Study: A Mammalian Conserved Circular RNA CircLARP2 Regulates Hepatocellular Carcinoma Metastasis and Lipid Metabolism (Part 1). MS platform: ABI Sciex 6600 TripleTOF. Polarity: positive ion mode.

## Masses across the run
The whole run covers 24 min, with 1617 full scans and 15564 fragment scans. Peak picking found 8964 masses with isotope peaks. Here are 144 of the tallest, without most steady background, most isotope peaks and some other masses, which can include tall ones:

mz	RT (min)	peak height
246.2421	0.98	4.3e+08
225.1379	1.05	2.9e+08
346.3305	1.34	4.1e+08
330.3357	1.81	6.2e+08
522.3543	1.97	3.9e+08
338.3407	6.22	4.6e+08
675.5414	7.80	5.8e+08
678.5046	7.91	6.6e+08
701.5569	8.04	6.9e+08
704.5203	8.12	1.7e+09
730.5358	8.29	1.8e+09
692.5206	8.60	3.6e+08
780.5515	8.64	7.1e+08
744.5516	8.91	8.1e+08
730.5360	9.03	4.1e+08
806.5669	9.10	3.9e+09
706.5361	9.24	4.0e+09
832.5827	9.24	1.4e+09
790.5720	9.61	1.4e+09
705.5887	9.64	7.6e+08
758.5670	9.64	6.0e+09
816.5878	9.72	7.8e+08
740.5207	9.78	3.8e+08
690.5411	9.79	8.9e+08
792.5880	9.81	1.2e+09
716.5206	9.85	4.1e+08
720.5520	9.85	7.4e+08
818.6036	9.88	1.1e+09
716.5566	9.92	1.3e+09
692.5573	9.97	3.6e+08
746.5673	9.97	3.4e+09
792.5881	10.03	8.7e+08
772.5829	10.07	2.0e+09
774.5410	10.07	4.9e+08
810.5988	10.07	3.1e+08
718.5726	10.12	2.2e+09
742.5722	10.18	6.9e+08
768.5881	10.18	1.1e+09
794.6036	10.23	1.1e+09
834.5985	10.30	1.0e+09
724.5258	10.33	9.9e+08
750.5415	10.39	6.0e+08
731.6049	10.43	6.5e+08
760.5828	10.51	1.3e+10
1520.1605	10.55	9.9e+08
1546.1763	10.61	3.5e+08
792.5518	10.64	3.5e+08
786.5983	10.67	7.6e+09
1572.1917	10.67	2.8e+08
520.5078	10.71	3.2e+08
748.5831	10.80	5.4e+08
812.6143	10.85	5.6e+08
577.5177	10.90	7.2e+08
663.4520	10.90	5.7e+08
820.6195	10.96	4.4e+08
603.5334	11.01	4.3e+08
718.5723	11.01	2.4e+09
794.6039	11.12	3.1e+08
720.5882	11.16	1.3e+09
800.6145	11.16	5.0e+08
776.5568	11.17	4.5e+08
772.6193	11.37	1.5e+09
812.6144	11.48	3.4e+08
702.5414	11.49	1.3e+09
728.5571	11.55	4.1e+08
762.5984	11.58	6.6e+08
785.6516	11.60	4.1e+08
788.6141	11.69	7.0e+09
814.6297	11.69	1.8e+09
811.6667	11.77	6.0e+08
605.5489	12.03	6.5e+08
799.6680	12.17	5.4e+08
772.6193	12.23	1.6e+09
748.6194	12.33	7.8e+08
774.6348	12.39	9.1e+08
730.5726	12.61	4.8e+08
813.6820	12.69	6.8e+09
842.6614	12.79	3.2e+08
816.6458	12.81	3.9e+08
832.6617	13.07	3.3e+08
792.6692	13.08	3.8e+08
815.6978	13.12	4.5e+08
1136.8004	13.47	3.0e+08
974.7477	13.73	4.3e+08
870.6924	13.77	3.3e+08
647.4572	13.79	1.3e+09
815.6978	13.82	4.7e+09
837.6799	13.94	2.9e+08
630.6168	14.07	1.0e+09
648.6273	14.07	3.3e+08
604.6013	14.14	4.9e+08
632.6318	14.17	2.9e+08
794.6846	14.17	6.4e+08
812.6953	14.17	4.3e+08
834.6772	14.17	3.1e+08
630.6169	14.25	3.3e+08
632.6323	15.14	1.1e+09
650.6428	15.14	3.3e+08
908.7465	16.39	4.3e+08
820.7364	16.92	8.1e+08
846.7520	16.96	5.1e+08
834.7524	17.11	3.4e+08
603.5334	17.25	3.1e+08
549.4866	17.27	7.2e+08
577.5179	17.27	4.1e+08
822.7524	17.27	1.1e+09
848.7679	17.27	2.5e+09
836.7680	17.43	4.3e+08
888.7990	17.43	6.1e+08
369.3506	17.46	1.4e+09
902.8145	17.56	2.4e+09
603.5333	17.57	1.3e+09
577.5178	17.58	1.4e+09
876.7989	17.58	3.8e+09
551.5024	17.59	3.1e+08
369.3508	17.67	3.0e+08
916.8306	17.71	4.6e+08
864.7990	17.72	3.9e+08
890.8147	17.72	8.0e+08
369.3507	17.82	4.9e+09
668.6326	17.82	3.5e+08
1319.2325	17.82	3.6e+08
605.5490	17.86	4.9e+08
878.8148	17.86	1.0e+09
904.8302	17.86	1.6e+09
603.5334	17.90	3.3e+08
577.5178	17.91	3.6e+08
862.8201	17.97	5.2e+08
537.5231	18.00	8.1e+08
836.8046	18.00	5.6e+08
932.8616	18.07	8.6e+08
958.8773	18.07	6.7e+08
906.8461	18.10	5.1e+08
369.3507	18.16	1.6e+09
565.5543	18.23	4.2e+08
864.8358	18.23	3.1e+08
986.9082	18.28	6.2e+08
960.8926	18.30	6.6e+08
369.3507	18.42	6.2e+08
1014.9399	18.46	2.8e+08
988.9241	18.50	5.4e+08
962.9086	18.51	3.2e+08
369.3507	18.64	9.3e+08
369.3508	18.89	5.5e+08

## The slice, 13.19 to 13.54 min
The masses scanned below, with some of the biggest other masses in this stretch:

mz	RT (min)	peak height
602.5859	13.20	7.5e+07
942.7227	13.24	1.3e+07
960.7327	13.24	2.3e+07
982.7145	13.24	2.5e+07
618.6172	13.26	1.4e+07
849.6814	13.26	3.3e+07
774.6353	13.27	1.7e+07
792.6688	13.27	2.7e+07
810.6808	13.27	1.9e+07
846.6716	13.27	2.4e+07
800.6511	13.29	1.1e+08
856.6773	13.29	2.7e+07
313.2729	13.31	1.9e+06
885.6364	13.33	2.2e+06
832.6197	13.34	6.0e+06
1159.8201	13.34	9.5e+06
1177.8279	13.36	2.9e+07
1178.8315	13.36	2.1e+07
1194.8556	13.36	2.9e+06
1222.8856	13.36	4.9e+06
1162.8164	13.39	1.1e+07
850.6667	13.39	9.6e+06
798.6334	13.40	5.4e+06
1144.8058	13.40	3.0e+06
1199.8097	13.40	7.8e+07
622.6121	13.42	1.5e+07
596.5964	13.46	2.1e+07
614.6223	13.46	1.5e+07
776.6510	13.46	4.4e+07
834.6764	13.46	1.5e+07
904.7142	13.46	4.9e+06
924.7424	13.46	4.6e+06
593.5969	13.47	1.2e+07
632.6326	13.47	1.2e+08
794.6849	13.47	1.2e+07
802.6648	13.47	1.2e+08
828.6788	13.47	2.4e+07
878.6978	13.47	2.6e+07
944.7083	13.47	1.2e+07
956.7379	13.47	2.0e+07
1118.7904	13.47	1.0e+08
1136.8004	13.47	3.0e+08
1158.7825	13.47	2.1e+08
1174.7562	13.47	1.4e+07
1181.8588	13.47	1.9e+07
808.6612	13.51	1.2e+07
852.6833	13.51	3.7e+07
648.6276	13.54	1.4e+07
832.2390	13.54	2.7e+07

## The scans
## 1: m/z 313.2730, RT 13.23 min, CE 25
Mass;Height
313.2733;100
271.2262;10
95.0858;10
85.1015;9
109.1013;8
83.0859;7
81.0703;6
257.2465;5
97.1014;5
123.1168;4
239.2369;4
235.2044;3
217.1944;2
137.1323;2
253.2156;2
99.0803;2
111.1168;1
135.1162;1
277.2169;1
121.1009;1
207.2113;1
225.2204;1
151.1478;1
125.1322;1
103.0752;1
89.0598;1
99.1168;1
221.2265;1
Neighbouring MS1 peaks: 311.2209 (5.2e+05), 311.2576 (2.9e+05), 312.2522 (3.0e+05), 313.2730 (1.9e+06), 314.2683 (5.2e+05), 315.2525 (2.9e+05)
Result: Neutral losses: C3H6 to 271.2262. Fragment formulas: 271.2262 C16H31O3+, 109.1013 C8H13+, 95.0858 C7H11+, 85.1015 C6H13+, 83.0859 C6H11+, 81.0703 C6H9+. Likely the lipid MG 16:0 (C19H38O4, [M+H-H2O]+).

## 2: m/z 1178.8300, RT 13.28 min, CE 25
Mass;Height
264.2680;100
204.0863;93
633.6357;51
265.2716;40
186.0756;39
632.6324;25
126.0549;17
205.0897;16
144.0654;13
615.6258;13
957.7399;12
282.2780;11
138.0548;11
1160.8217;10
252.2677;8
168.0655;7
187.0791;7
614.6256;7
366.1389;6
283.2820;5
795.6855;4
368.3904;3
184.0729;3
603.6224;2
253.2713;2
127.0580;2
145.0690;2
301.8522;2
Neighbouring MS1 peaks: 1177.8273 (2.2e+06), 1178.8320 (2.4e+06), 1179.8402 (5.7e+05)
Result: Tentatively CCCCCCCCCCCCCC=CC(O)C(COC1OC(CO)C(OC2OC(CO)C(O)C(OC3OC(CO)C(O)C(O)C3NC(C)=O)C2O)C(O)C1O)NC(=O)CCCCCCCCCCCCCCCCCCCCCCC or a related isomer (C62H116N2O18, [M+H]+). Likely class: Sphingolipids. The selected precursor is its M+1 isotope peak.

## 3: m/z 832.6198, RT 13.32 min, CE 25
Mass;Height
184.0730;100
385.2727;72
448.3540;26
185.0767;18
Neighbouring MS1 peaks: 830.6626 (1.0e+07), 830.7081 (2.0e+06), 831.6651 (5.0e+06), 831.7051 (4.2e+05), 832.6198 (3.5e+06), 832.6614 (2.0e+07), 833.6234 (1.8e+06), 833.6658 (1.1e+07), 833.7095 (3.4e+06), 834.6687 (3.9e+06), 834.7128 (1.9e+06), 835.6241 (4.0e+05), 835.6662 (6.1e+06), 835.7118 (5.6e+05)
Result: Assigned ions: 385.2727 C18H42O6P+, 184.0730 C5H15NO4P+. Composition C49H87NO7P+; not identified further. Likely class: Glycerophospholipids.

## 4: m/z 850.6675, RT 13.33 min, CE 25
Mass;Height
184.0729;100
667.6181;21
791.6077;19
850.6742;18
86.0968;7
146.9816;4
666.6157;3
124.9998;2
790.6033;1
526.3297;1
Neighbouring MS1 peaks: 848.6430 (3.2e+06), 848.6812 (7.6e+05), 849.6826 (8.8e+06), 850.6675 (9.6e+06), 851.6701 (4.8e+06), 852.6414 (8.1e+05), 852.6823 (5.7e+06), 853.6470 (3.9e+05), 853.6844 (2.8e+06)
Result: [M+H]+ of PC O-42:5, C50H92NO7P.

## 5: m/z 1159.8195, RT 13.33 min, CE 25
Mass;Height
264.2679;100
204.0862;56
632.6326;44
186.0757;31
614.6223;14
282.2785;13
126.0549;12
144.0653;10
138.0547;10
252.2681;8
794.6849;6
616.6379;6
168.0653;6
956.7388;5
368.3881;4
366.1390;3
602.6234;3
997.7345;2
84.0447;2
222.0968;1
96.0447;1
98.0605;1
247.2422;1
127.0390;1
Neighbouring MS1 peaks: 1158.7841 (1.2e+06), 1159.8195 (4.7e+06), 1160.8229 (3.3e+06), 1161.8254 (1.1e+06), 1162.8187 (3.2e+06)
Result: Fragment formulas: 282.2785 C18H36NO+, 264.2679 C18H34N+, 204.0862 C8H14NO5+, 186.0757 C8H12NO4+, 144.0653 C6H10NO3+, 126.0549 C6H8NO2+. Ion formula probably C62H115N2O17+.

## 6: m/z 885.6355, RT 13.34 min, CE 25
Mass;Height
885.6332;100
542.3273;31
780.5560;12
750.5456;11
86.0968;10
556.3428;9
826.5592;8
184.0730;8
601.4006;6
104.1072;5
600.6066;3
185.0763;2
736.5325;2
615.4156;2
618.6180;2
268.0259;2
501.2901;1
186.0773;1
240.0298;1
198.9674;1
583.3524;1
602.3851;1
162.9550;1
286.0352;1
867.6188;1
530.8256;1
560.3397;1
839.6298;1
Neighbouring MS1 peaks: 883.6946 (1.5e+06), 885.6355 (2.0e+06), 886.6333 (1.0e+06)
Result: Small ions: 104.1072 C5H14NO+, 86.0968 C5H12N+. Often a marker: 104.1072 (choline); isomers are possible.

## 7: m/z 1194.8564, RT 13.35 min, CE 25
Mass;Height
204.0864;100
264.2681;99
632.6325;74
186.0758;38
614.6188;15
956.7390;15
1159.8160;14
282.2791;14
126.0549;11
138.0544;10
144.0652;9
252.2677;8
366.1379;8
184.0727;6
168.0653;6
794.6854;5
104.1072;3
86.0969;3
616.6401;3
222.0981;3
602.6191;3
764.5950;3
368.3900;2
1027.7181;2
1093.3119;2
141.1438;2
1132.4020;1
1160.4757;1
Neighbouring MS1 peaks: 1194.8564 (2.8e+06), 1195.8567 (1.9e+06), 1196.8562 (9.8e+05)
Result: Tentatively CCCCCCCCCCCCCC=CC(O)C(COC1OC(CO)C(OC2OC(CO)C(O)C(OC3OC(CO)C(O)C(O)C3NC(C)=O)C2O)C(O)C1O)NC(=O)CCCCCCCCCCCCCCCCCCCCCCC or a related isomer (C62H116N2O18, [M+NH4]+).
Structure candidates for C62H116N2O18 [M+NH4]+, most likely first: CCCCCCCCCCCCCC=CC(O)C(COC1OC(CO)C(OC2OC(CO)C(O)C(OC3OC(CO)C(O)C(O)C3NC(C)=O)C2O)C(O)C1O)NC(=O)CCCCCCCCCCCCCCCCCCCCCCC: 0.15; GA2 d18:1/24:0, CCCCCCCCCCCCCC=CC(O)C(COC1OC(CO)C(OC2OC(CO)C(OC3OC(CO)C(O)C(O)C3NC(C)=O)C(O)C2O)C(O)C1O)NC(=O)CCCCCCCCCCCCCCCCCCCCCCC: 0.06; not listed: 0.79

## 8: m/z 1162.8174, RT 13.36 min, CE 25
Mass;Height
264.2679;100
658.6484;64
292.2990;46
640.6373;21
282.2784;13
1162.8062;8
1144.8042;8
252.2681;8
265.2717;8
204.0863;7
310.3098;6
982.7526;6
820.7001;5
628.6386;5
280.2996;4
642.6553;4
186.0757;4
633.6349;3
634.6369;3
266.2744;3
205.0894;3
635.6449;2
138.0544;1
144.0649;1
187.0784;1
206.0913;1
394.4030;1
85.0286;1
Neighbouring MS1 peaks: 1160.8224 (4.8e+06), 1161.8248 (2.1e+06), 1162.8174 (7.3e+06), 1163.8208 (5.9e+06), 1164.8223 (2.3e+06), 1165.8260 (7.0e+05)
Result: Likely formula C62H115NO18 ([M+H]+, ion C62H116NO18+). Likely class: Sphingolipids.
Structure candidates for C62H115NO18 [M+H]+, most likely first: CCCCCCCCC=CCCCCCCCCCCCCCCCC(=O)NC(COC1OC(CO)C(OC2OC(CO)C(OC3OC(CO)C(O)C(O)C3O)C(O)C2O)C(O)C1O)C(O)C=CCCCCCCCCCCCCC: 0.16; iGb3Cer d18:1/26:1, CCCCCCCCC=CCCCCCCCCCCCCCCCC(=O)NC(COC1OC(CO)C(OC2OC(CO)C(O)C(OC3OC(CO)C(O)C(O)C3O)C2O)C(O)C1O)C(O)C=CCCCCCCCCCCCCC: 0.03; CCCCCC=CCCC=CC(O)C(COC1OC(CO)C(OC2OC(CO)C(OC3OC(CO)C(O)C(O)C3O)C(O)C2O)C(O)C1O)NC(=O)CCCCCCCCCCCCCCCCCCCCCCCCCCCCC: 0.03; not listed: 0.78

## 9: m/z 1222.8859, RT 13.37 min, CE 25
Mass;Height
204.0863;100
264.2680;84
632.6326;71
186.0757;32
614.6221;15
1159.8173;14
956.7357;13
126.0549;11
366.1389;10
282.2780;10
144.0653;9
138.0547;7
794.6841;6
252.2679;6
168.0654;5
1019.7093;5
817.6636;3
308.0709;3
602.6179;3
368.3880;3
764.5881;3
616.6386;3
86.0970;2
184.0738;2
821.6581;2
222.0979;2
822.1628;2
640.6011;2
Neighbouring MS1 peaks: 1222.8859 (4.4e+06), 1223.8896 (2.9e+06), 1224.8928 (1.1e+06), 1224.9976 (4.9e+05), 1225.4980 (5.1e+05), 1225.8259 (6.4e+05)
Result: Fragment formulas: 1159.8173 C62H115N2O17+, 956.7357 C49H102N3O14+, 264.2680 C18H34N+, 204.0863 C8H14NO5+, 186.0757 C8H12NO4+, 126.0549 C6H8NO2+. Tentatively CCCCCCCCCCCCCC=CC(O)C(COC1OC(CO)C(OC2OC(CO)C(O)C(OC3OC(CO)C(O)C(O)C3NC(C)=O)C2O)C(O)C1O)NC(=O)CCCCCCCCCCCCCCCCCCCCCCCCC or a related isomer (C64H120N2O18, [M+NH4]+).

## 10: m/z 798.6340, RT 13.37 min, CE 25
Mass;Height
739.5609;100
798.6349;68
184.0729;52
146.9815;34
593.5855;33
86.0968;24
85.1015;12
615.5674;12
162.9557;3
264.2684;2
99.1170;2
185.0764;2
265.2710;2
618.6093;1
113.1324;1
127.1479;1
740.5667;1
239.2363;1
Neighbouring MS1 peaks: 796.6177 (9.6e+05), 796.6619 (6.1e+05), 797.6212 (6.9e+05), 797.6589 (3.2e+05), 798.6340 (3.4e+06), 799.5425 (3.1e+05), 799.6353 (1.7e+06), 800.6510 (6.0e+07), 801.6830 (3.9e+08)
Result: Likely formula C44H90NO7P ([M+Na]+, ion C44H90NNaO7P+). Likely class: Glycerophospholipids.

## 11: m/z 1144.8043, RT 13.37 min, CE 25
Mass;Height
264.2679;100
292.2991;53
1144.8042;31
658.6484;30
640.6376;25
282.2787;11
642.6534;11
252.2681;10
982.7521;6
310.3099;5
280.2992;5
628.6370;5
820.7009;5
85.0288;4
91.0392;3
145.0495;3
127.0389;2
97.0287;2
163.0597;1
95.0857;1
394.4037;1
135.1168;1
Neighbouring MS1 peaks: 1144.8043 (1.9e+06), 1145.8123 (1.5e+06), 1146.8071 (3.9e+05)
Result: Comes out with scan 8, and the two masses fit one molecule, C62H115NO18, as [M+H]+ there and [M+H-H2O]+ here. The ion is then C62H114NO17+.

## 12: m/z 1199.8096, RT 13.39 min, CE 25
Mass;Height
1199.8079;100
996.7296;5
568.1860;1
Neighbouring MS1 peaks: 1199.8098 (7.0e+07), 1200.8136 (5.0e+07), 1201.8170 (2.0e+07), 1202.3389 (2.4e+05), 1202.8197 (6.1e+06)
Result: Tentatively CCCCCCCCCCCCCC=CC(O)C(COC1OC(CO)C(OC2OC(CO)C(O)C(OC3OC(CO)C(O)C(O)C3NC(C)=O)C2O)C(O)C1O)NC(=O)CCCCCCCCCCCCCCCCCCCCCCC or a related isomer (C62H116N2O18, [M+Na]+).

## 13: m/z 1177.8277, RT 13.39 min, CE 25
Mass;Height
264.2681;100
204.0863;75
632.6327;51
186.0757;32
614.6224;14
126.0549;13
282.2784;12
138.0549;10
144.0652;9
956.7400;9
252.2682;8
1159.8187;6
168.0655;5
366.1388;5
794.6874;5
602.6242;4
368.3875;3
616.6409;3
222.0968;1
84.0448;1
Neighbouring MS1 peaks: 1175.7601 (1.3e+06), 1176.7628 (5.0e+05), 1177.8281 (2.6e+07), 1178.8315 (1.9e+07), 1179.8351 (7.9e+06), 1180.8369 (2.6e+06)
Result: Appears at about the same time as scan 7, and the two masses fit one molecule, C62H116N2O18, as [M+NH4]+ there and [M+H]+ here. Assigned product ions: 264.2681 C18H34N+, 204.0863 C8H14NO5+, 186.0757 C8H12NO4+, 144.0652 C6H10NO3+, 138.0549 C7H8NO2+, 126.0549 C6H8NO2+. Tentatively CCCCCCCCCCCCCC=CC(O)C(COC1OC(CO)C(OC2OC(CO)C(O)C(OC3OC(CO)C(O)C(O)C3NC(C)=O)C2O)C(O)C1O)NC(=O)CCCCCCCCCCCCCCCCCCCCCCC or a related isomer (C62H116N2O18, [M+H]+). Likely class: Sphingolipids.
Structure candidates for C62H116N2O18 [M+H]+, most likely first: CCCCCCCCCCCCCC=CC(O)C(COC1OC(CO)C(OC2OC(CO)C(O)C(OC3OC(CO)C(O)C(O)C3NC(C)=O)C2O)C(O)C1O)NC(=O)CCCCCCCCCCCCCCCCCCCCCCC: 0.21; GA2 d18:1/24:0, CCCCCCCCCCCCCC=CC(O)C(COC1OC(CO)C(OC2OC(CO)C(OC3OC(CO)C(O)C(O)C3NC(C)=O)C(O)C2O)C(O)C1O)NC(=O)CCCCCCCCCCCCCCCCCCCCCCC: 0.11; not listed: 0.68

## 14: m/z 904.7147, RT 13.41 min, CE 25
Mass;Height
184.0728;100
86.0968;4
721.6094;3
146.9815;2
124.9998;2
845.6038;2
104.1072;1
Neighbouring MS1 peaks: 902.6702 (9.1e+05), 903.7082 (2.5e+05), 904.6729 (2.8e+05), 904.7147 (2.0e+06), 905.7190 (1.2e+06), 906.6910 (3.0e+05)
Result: Assigned product ions: 184.0728 C5H15NO4P+, 86.0968 C5H12N+. Likely formula C54H98NO7P ([M+H]+, ion C54H99NO7P+).

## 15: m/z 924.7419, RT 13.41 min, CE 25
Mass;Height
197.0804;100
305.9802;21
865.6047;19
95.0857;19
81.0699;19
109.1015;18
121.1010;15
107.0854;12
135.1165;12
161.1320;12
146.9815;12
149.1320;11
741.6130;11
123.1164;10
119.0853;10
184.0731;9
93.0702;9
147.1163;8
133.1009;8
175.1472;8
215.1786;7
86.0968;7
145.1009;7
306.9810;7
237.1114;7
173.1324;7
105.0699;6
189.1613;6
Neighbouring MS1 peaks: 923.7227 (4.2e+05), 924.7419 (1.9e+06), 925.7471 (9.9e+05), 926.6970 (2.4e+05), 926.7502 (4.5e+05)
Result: Small ions: 121.1010 C9H13+, 109.1015 C8H13+, 107.0854 C8H11+, 95.0857 C7H11+, 81.0699 C6H9+.

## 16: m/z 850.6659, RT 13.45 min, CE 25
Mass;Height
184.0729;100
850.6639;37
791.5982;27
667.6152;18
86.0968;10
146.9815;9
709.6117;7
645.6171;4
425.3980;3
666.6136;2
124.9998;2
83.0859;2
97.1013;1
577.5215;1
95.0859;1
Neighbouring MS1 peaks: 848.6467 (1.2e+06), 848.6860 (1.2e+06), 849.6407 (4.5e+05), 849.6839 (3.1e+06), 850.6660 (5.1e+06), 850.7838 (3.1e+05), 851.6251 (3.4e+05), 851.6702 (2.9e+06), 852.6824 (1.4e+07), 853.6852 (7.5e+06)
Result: Fragment formulas: 791.5982 C47H84O7P+, 667.6152 C42H84O3P+, 184.0729 C5H15NO4P+, 86.0968 C5H12N+. Likely the lipid PC O-42:5 (C50H92NO7P, [M+H]+).

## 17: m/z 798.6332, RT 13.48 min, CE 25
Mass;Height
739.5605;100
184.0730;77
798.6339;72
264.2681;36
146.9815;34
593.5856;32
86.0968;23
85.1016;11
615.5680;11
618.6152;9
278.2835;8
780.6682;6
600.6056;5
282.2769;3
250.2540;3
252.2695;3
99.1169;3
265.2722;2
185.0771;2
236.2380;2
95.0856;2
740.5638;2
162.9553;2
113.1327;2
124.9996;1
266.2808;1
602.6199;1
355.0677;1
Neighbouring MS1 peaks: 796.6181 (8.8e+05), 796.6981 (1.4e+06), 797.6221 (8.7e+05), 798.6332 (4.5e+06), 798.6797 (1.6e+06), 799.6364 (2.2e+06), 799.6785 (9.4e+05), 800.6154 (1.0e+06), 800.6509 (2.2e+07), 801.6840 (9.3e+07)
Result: Neutral losses: C3H9N to 739.5605. Likely formula C44H90NO7P ([M+Na]+, ion C44H90NNaO7P+). Likely class: Glycerophospholipids.

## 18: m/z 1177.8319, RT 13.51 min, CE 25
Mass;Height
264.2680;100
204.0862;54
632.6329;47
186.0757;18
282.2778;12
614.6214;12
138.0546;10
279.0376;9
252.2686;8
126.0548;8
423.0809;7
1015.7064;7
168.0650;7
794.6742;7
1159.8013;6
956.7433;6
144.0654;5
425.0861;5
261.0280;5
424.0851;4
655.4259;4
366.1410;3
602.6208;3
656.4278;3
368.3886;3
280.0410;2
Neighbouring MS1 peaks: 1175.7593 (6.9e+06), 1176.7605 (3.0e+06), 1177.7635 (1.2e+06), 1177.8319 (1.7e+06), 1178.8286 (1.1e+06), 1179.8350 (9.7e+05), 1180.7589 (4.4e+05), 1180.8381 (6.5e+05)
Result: Comes out with scan 7, and together they fit one molecule, C62H116N2O18, as [M+NH4]+ there and [M+H]+ here. Tentatively CCCCCCCCCCCCCC=CC(O)C(COC1OC(CO)C(OC2OC(CO)C(O)C(OC3OC(CO)C(O)C(O)C3NC(C)=O)C2O)C(O)C1O)NC(=O)CCCCCCCCCCCCCCCCCCCCCCC or a related isomer (C62H116N2O18, [M+H]+). Likely class: Sphingolipids.
Structure candidates for C62H116N2O18 [M+H]+, most likely first: CCCCCCCCCCCCCC=CC(O)C(COC1OC(CO)C(OC2OC(CO)C(O)C(OC3OC(CO)C(O)C(O)C3NC(C)=O)C2O)C(O)C1O)NC(=O)CCCCCCCCCCCCCCCCCCCCCCC: 0.21; GA2 d18:1/24:0, CCCCCCCCCCCCCC=CC(O)C(COC1OC(CO)C(OC2OC(CO)C(OC3OC(CO)C(O)C(O)C3NC(C)=O)C(O)C2O)C(O)C1O)NC(=O)CCCCCCCCCCCCCCCCCCCCCCC: 0.11; not listed: 0.68

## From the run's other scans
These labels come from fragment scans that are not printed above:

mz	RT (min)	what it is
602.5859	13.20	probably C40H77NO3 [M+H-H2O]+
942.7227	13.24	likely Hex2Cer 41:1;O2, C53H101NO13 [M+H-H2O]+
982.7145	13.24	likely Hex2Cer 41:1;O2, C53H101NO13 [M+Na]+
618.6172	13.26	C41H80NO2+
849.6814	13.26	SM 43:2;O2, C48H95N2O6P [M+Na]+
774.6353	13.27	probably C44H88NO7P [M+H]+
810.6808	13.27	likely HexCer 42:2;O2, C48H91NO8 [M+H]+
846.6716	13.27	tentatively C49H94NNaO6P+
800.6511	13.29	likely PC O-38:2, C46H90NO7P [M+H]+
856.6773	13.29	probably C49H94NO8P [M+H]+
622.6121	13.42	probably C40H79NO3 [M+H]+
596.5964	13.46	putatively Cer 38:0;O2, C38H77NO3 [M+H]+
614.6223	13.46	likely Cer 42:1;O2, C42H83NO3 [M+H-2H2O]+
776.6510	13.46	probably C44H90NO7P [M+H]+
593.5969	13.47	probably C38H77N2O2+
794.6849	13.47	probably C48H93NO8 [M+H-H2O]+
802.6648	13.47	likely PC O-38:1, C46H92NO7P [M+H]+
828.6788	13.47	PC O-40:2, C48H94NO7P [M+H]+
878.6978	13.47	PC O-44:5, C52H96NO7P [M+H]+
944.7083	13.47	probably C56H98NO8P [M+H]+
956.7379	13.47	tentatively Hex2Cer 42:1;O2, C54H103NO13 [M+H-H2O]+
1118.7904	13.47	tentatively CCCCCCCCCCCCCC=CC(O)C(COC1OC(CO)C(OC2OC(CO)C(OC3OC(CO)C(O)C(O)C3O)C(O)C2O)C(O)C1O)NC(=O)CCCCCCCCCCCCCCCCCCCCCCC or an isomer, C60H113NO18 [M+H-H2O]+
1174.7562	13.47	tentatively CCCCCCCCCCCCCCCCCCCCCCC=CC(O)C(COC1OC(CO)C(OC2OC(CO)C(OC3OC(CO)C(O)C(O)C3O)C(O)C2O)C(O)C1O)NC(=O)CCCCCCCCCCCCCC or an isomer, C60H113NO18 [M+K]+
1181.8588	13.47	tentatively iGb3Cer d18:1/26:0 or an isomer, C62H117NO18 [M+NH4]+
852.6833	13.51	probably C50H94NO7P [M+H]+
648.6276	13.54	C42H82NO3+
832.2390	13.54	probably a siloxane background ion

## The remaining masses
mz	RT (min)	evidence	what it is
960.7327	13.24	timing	probably [M+H]+ of the molecule that gives 982.7145 (likely Hex2Cer 41:1;O2)
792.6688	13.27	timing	probably [M+H-H2O]+ of the molecule that gives 810.6808 (likely HexCer 42:2;O2)
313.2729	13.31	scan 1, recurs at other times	likely MG 16:0, C19H38O4 [M+H-H2O]+ (perhaps background, or a peak's tail)
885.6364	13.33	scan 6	no label
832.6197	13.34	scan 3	C49H87NO7P+
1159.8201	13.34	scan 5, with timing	probably [M+H-H2O]+ of the molecule that gives 1177.8279 (C62H116N2O18)
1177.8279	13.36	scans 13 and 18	tentatively CCCCCCCCCCCCCC=CC(O)C(COC1OC(CO)C(OC2OC(CO)C(O)C(OC3OC(CO)C(O)C(O)C3NC(C)=O)C2O)C(O)C1O)NC(=O)CCCCCCCCCCCCCCCCCCCCCCC or an isomer, C62H116N2O18 [M+H]+
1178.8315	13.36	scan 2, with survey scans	probably an isotope peak of 1177.8279
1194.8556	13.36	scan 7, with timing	probably [M+NH4]+ of the molecule that gives 1177.8279 (C62H116N2O18)
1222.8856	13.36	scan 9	tentatively CCCCCCCCCCCCCC=CC(O)C(COC1OC(CO)C(OC2OC(CO)C(O)C(OC3OC(CO)C(O)C(O)C3NC(C)=O)C2O)C(O)C1O)NC(=O)CCCCCCCCCCCCCCCCCCCCCCCCC or an isomer, C64H120N2O18 [M+NH4]+
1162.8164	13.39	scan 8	probably C62H115NO18 [M+H]+
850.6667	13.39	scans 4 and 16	PC O-42:5, C50H92NO7P [M+H]+
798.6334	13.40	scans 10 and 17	probably C44H90NO7P [M+Na]+
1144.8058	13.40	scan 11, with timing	probably [M+H-H2O]+ of the molecule that gives 1162.8164 (C62H115NO18)
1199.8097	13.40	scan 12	tentatively CCCCCCCCCCCCCC=CC(O)C(COC1OC(CO)C(OC2OC(CO)C(O)C(OC3OC(CO)C(O)C(O)C3NC(C)=O)C2O)C(O)C1O)NC(=O)CCCCCCCCCCCCCCCCCCCCCCC or an isomer, C62H116N2O18 [M+Na]+
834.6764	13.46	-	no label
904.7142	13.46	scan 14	probably C54H98NO7P [M+H]+
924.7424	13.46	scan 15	no label
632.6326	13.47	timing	probably [M+H-H2O]+ of the molecule that gives 614.6223 (likely Cer 42:1;O2)
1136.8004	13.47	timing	probably [M+H]+ of the molecule that gives 1174.7562 (C60H113NO18)
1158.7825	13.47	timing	probably [M+Na]+ of the molecule that gives 1174.7562 (C60H113NO18)
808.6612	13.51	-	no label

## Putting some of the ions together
- At 13.24 min, 2 masses probably come from one molecule, likely Hex2Cer 41:1;O2 (C53H101NO13): 982.7145 [M+Na]+ and 960.7327 [M+H]+.
- At 13.27 min, 2 masses probably come from one molecule, likely HexCer 42:2;O2 (C48H91NO8): 810.6808 [M+H]+ and 792.6688 [M+H-H2O]+.
- At 13.36 min, 3 masses probably come from one molecule, tentatively CCCCCCCCCCCCCC=CC(O)C(COC1OC(CO)C(OC2OC(CO)C(O)C(OC3OC(CO)C(O)C(O)C3NC(C)=O)C2O)C(O)C1O)NC(=O)CCCCCCCCCCCCCCCCCCCCCCC or an isomer (C62H116N2O18): 1177.8279 [M+H]+, 1194.8556 [M+NH4]+ and 1159.8201 [M+H-H2O]+.
- At 13.39 min, 2 masses probably come from one molecule, C62H115NO18: 1162.8164 [M+H]+ and 1144.8058 [M+H-H2O]+.
- At 13.46 min, 2 masses probably come from one molecule, likely Cer 42:1;O2 (C42H83NO3): 614.6223 [M+H-2H2O]+ and 632.6326 [M+H-H2O]+.
- At 13.47 min, 3 masses probably come from one molecule, tentatively CCCCCCCCCCCCCCCCCCCCCCC=CC(O)C(COC1OC(CO)C(OC2OC(CO)C(OC3OC(CO)C(O)C(O)C3O)C(O)C2O)C(O)C1O)NC(=O)CCCCCCCCCCCCCC or an isomer (C60H113NO18): 1174.7562 [M+K]+, 1136.8004 [M+H]+ and 1158.7825 [M+Na]+.